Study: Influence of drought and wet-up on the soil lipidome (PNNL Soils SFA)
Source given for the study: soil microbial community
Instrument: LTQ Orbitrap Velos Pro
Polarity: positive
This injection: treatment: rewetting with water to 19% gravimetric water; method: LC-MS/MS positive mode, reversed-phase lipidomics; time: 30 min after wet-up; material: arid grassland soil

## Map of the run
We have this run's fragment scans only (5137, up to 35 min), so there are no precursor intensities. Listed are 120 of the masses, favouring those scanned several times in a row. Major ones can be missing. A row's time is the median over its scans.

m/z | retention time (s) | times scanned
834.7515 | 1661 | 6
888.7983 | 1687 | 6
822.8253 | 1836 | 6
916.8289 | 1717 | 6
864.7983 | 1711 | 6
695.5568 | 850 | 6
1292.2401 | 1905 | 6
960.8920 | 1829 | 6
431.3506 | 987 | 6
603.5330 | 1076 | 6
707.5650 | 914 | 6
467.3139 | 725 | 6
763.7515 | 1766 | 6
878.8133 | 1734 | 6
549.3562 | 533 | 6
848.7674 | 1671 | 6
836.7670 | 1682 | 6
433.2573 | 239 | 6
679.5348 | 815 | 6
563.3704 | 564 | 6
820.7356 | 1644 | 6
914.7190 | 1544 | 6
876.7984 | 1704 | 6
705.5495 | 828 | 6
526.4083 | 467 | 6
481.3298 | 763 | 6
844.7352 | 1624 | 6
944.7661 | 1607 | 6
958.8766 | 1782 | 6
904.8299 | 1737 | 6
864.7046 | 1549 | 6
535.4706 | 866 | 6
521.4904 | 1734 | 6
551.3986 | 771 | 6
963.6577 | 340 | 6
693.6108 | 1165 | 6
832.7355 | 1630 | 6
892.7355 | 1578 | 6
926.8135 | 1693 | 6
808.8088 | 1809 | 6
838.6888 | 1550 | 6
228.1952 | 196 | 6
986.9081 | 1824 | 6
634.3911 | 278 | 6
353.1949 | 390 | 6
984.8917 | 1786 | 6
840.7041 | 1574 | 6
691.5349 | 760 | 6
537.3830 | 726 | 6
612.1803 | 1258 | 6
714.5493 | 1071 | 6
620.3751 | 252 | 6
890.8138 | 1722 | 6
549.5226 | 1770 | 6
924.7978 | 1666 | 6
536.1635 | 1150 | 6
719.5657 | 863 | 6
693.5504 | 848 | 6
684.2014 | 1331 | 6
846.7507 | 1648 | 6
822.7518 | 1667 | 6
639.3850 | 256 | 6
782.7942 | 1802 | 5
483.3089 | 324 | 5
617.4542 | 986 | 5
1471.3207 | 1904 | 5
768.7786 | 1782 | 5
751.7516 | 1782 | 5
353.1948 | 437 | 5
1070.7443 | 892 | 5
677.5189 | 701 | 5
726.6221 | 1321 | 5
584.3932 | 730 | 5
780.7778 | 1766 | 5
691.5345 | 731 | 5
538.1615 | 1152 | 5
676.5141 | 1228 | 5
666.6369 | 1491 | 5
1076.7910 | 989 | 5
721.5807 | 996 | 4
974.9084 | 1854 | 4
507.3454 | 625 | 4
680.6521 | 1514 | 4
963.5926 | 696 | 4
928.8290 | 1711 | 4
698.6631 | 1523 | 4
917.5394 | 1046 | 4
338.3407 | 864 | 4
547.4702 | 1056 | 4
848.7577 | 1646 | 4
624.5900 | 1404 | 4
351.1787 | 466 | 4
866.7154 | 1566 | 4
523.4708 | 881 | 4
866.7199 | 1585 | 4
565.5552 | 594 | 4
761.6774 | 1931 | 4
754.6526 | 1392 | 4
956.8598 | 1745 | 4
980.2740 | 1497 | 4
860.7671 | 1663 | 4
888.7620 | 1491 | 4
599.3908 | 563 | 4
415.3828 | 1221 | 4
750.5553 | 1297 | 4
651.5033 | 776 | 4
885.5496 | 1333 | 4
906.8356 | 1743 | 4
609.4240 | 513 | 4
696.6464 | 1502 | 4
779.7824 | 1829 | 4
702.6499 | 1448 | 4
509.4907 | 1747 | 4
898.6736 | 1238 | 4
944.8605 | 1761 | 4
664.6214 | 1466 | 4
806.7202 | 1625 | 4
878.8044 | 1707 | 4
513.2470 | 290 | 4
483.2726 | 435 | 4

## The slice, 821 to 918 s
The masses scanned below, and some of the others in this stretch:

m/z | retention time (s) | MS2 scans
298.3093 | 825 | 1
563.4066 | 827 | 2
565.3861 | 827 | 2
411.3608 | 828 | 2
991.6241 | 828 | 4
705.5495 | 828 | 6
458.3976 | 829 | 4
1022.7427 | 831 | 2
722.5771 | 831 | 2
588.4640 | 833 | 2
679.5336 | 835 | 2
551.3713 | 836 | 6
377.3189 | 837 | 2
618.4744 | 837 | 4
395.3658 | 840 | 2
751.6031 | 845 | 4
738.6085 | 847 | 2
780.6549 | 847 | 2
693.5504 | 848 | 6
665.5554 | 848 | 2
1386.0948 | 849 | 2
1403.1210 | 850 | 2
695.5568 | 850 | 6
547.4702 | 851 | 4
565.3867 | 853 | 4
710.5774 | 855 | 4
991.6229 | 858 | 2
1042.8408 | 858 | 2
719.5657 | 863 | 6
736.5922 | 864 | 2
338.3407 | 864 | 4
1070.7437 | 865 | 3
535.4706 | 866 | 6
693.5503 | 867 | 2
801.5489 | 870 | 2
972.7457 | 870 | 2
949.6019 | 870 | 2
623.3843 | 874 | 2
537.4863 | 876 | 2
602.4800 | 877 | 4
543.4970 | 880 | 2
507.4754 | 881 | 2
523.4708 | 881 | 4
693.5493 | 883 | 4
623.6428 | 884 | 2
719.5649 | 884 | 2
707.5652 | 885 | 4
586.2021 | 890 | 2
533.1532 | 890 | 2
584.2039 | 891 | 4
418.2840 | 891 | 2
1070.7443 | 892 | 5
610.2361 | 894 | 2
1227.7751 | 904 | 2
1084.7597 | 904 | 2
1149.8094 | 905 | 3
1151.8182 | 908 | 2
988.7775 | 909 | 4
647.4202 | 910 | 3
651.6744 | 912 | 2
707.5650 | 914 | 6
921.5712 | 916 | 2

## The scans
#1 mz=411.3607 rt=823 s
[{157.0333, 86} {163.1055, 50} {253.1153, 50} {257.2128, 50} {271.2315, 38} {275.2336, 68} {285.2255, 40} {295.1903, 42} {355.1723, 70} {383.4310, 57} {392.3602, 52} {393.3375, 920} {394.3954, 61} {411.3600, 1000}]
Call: Best ion formula, uncertain: C29H47O+. A better scan would help confirm this.

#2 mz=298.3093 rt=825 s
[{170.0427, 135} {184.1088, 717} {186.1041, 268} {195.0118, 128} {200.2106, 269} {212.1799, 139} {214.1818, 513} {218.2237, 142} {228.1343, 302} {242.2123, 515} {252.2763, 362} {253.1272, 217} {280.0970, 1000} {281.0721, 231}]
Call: Best ion formula, uncertain: C19H40NO+.

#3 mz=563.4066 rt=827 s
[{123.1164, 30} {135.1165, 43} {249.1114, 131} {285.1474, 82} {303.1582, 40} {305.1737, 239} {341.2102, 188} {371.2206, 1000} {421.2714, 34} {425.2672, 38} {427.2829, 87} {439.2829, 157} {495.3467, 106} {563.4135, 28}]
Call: Candidate ion formulas, none certain: C37H55O4+, score 0.75. Under C37H55O4+: assigned product ions: 495.3467 C32H47O4+, 439.2829 C28H39O4+, 427.2829 C27H39O4+, 371.2206 C23H31O4+, 341.2102 C22H29O3+, 305.1737 C18H25O4+, 285.1474 C18H21O3+, 249.1114 C14H17O4+, 135.1165 C10H15+. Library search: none.

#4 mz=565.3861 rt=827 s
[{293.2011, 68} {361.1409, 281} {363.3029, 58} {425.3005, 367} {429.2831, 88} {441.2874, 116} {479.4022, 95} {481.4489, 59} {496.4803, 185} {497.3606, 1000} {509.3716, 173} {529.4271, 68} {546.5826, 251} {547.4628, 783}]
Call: Composition C36H53O5+; not identified further. A better scan would help confirm this. Much of the strong signal is not assigned to this ion.

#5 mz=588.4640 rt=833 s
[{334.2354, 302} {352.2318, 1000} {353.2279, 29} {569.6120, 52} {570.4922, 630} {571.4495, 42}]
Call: Composition C33H66NO5S+; not identified further. A better scan would help confirm this. Much of the strong signal is not assigned to this ion.

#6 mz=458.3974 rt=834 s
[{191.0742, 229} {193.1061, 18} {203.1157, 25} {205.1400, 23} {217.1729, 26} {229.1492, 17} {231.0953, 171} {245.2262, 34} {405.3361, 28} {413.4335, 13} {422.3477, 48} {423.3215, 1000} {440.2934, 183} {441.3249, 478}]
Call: Composition C30H52NO2+; not identified further. A better scan would help confirm this. Much of the strong signal is not assigned to this ion.

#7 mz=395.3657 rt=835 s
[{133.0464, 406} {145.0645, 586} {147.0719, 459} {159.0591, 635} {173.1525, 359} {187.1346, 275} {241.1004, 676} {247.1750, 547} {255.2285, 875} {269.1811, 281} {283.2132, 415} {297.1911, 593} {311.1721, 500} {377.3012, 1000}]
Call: Best ion formula, uncertain: C29H47+. A better scan would help confirm this. Much of the strong signal is not assigned to this ion.

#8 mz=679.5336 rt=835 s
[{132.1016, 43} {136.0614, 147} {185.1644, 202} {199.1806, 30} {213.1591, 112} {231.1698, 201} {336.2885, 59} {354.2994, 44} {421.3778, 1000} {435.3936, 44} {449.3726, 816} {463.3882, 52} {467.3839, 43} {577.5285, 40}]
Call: Candidate ion formulas, none certain: C38H71N4O6+, score 0.08. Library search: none.

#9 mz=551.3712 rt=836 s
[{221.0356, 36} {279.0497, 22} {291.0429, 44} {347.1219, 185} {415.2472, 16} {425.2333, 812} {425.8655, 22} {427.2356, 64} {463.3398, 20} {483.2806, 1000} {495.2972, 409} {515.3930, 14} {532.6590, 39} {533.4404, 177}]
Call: Best ion formula, uncertain: C35H51O5+. A better scan would help confirm this. Much of the strong signal is not assigned to this ion.

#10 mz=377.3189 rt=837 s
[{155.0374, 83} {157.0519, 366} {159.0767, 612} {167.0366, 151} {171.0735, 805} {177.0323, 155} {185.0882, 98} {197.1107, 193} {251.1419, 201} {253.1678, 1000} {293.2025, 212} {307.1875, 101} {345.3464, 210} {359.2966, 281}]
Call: Composition C28H41+; not identified further. A better scan would help confirm this. Much of the strong signal is not assigned to this ion.

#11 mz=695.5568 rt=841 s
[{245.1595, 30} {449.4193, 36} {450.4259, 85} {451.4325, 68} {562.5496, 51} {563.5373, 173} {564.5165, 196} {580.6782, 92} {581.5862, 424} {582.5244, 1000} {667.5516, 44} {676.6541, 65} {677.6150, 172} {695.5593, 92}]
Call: Likely inorganic or metal-containing ion. (p = 0.65)

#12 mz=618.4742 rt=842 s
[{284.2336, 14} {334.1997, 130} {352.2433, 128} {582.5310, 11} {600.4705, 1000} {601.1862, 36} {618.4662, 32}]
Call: Best ion formula, uncertain: C34H68NO6S+.

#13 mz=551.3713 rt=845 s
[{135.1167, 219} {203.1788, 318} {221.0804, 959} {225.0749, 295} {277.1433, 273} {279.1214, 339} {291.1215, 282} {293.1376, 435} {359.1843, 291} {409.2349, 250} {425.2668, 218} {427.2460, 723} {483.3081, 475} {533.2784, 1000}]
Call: Best ion formula, uncertain: C35H51O5+. (p = 0.72).
Annotated peaks: 483.3081 = C30H43O5+ loss of C5H8; 427.2460 = C26H35O5+; 425.2668 = C27H37O4+; 409.2349 = C26H33O4+; 359.1843 = C21H27O5+; 293.1376 = C16H21O5+; 291.1215 = C16H19O5+; 279.1214 = C15H19O5+; 277.1433 = C16H21O4+; 225.0749 = C11H13O5+; 221.0804 = C12H13O4+; 203.1788 = C15H23+; 135.1167 = C10H15+
Ranked candidates for C35H50O5 [M+H]+: CC(C)=CCCC1(C)C(CC=C(C)C)CC2(CC=C(C)C)C(=O)C1(C(=O)C(C)C)C(=O)C1=C2OC(C)(C)C2OC12 (in silico) (6%); CC(C)=CCCC(C)=CCC12CC3C(C4OC4(C)C)C(CC=C(C)C)(C1=O)C(=O)C(C(=O)C(C)C)(C2=O)C3(C)C (4%); none of these (90%)

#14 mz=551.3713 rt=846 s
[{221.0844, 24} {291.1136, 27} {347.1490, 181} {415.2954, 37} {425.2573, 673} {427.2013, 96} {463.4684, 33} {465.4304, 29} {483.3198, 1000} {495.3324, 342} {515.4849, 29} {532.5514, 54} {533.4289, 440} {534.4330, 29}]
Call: Best ion formula, uncertain: C35H51O5+. A better scan would help confirm this. Much of the strong signal is not assigned to this ion.

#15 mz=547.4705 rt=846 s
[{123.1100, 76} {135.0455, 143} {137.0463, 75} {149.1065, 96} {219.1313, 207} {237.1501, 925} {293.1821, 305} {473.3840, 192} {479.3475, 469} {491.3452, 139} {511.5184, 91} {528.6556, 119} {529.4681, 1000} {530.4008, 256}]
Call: Composition C35H63O4+; not identified further. A better scan would help confirm this. Much of the strong signal is not assigned to this ion.

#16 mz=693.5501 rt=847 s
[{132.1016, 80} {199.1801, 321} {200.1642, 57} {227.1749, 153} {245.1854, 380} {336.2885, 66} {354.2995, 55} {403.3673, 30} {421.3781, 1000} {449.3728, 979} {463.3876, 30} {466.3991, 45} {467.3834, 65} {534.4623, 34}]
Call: By mass alone: 132.1016 C6H14NO2+. Candidate ion formulas, none certain: C37H78N2O7P+, score 0.18. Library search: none.

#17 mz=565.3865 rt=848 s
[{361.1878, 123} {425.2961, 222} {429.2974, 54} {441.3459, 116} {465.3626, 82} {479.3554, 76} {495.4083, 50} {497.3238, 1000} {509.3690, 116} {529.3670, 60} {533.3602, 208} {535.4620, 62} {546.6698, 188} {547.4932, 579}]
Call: Composition C36H53O5+; not identified further. A better scan would help confirm this.

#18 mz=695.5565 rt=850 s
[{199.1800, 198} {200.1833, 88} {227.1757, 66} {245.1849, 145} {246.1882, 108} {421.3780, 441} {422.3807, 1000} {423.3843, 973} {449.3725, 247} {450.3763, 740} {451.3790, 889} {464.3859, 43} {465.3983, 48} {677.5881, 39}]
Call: Likely inorganic or metal-containing ion. A better scan would help confirm this. (p = 0.78)

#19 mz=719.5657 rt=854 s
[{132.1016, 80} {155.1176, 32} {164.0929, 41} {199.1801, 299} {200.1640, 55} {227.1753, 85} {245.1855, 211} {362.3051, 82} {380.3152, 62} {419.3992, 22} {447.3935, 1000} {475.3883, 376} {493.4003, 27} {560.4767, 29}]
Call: By mass alone: 132.1016 C6H14NO2+. Candidate ion formulas, none certain: C39H80N2O7P+, score 0.38. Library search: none.

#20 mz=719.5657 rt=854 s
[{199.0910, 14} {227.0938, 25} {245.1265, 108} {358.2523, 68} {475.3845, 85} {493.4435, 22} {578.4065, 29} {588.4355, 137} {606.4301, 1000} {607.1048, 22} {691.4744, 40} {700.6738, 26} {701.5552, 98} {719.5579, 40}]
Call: Candidate ion formulas, none certain: C41H75N4O6+, score 0.08. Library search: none.

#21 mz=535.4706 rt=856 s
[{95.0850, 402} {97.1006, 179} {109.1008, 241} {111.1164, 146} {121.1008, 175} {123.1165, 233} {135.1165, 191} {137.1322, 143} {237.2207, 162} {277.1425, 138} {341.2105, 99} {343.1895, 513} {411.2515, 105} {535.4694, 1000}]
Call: By mass alone: 137.1322 C10H17+, 135.1165 C10H15+, 123.1165 C9H15+, 121.1008 C9H13+, 111.1164 C8H15+, 109.1008 C8H13+, 97.1006 C7H13+, 95.0850 C7H11+. No confident formula. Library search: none.

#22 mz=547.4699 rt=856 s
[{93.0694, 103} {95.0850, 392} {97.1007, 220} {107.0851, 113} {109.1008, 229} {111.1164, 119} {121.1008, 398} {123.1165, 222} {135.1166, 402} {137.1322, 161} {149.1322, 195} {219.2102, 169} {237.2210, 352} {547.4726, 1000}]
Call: Likely formula C35H64O5 ([M+H-H2O]+, ion C35H63O4+). (p = 0.90). Class: Glycerolipids.
Annotated peaks: 547.4726 = precursor; 237.2210 = C16H29O+; 219.2102 = C16H27+; 149.1322 = C11H17+; 137.1322 = C10H17+; 135.1166 = C10H15+; 123.1165 = C9H15+; 121.1008 = C9H13+; 111.1164 = C8H15+; 109.1008 = C8H13+; 107.0851 = C8H11+; 97.1007 = C7H13+; 95.0850 = C7H11+; 93.0694 = C7H9+

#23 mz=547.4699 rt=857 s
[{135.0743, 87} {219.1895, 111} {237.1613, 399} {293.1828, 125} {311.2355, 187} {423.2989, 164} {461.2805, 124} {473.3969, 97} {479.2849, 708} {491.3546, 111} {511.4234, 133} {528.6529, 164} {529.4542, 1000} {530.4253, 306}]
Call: Best ion formula, uncertain: C35H63O4+. Much of the strong signal is not assigned to this ion.

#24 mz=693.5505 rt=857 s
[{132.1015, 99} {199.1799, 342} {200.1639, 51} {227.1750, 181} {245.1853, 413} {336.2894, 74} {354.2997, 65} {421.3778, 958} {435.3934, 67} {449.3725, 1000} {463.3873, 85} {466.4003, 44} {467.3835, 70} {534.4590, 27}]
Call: By mass alone: 132.1015 C6H14NO2+. Candidate ion formulas, none certain: C37H78N2O7P+, score 0.15. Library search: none.

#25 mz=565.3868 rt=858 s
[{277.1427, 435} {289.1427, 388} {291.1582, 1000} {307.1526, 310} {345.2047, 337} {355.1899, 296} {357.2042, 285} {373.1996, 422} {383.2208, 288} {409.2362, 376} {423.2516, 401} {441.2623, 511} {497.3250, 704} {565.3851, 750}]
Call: Likely formula C36H52O5 ([M+H]+, ion C36H53O5+). (p = 0.83). Class: Prenol lipids.
Annotated peaks: 565.3851 = precursor; 497.3250 = C31H45O5+ loss of C5H8; 441.2623 = C27H37O5+; 423.2516 = C27H35O4+; 409.2362 = C26H33O4+; 383.2208 = C24H31O4+; 373.1996 = C22H29O5+; 357.2042 = C22H29O4+; 355.1899 = C22H27O4+; 345.2047 = C21H29O4+; 307.1526 = C17H23O5+; 291.1582 = C17H23O4+; 289.1427 = C17H21O4+; 277.1427 = C16H21O4+

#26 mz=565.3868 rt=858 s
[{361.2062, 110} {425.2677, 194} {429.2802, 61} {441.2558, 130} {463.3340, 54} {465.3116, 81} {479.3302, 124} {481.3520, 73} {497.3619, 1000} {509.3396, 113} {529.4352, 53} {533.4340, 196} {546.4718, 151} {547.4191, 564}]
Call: Likely formula C36H52O5 ([M+H]+, ion C36H53O5+). (p = 0.77). Class: Prenol lipids. A better scan would help confirm this.
Annotated peaks: 497.3619 = C32H49O4+ loss of C4H4O; 479.3302 = C35H43O+; 465.3116 = C34H41O+; 463.3340 = C35H43+; 425.2677 = C27H37O4+

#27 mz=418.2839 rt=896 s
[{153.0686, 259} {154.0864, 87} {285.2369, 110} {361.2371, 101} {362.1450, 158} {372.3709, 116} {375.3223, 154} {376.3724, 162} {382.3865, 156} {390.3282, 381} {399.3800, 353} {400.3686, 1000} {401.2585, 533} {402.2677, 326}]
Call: Losses from the precursor: NH3 to 401.2585. By mass alone: 154.0864 C8H12NO2+. No confident formula. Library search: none.

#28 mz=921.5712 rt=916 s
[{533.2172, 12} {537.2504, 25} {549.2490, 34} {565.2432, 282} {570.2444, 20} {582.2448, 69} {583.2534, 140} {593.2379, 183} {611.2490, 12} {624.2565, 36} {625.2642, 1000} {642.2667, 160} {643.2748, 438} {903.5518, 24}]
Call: Best ion formula, uncertain: C55H77N4O8+. (p = 0.57).
Annotated peaks: 643.2748 = C35H39N4O8+; 642.2667 = C35H38N4O8+•; 625.2642 = C35H37N4O7+; 593.2379 = C34H33N4O6+; 583.2534 = C33H35N4O6+; 582.2448 = C35H36NO7+; 565.2432 = C33H33N4O5+

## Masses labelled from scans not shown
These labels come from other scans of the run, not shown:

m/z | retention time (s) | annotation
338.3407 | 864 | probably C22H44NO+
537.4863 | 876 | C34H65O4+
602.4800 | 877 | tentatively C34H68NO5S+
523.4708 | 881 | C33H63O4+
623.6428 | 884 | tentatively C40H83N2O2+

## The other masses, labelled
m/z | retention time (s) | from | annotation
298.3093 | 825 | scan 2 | tentatively C19H40NO+
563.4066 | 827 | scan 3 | unassigned
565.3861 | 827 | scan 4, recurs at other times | probably C36H53O5+ (the spectrum may be mixed) (perhaps background, or a peak's tail)
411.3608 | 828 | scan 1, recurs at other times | tentatively C29H47O+ (perhaps background, or a peak's tail)
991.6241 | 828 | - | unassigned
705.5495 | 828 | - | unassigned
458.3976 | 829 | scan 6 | probably C30H52NO2+ (the spectrum may be mixed)
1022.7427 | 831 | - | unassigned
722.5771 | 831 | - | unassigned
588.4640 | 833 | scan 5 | probably C33H66NO5S+ (the spectrum may be mixed)
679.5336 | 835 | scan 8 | unassigned
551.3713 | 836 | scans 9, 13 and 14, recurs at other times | tentatively C35H51O5+ (the spectrum may be mixed) (perhaps background, or a peak's tail)
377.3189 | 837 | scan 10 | probably C28H41+ (the spectrum may be mixed)
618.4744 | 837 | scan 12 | tentatively C34H68NO6S+
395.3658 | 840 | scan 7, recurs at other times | tentatively C29H47+ (the spectrum may be mixed) (perhaps background, or a peak's tail)
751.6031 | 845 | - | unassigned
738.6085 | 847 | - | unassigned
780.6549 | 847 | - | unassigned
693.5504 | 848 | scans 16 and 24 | unassigned
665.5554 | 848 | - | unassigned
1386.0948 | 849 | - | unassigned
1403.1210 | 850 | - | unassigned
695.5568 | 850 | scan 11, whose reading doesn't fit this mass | unassigned
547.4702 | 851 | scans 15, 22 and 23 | probably C35H64O5 [M+H-H2O]+
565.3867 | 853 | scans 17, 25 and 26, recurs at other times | probably C36H52O5 [M+H]+ (perhaps background, or a peak's tail)
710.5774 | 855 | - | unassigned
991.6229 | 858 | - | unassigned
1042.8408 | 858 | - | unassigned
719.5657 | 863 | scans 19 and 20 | unassigned
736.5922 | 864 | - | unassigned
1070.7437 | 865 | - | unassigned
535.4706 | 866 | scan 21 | unassigned
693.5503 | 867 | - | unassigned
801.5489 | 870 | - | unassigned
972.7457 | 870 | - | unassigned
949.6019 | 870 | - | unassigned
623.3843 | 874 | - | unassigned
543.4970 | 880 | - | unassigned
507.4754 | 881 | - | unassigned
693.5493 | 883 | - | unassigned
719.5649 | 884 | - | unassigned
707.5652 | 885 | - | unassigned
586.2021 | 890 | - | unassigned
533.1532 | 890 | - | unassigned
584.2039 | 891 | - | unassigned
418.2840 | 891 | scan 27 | unassigned
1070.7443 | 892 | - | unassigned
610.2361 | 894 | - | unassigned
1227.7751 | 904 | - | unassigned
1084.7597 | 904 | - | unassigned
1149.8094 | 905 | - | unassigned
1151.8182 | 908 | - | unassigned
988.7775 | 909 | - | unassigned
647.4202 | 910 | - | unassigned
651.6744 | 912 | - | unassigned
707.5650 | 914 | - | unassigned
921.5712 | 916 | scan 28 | tentatively C55H77N4O8+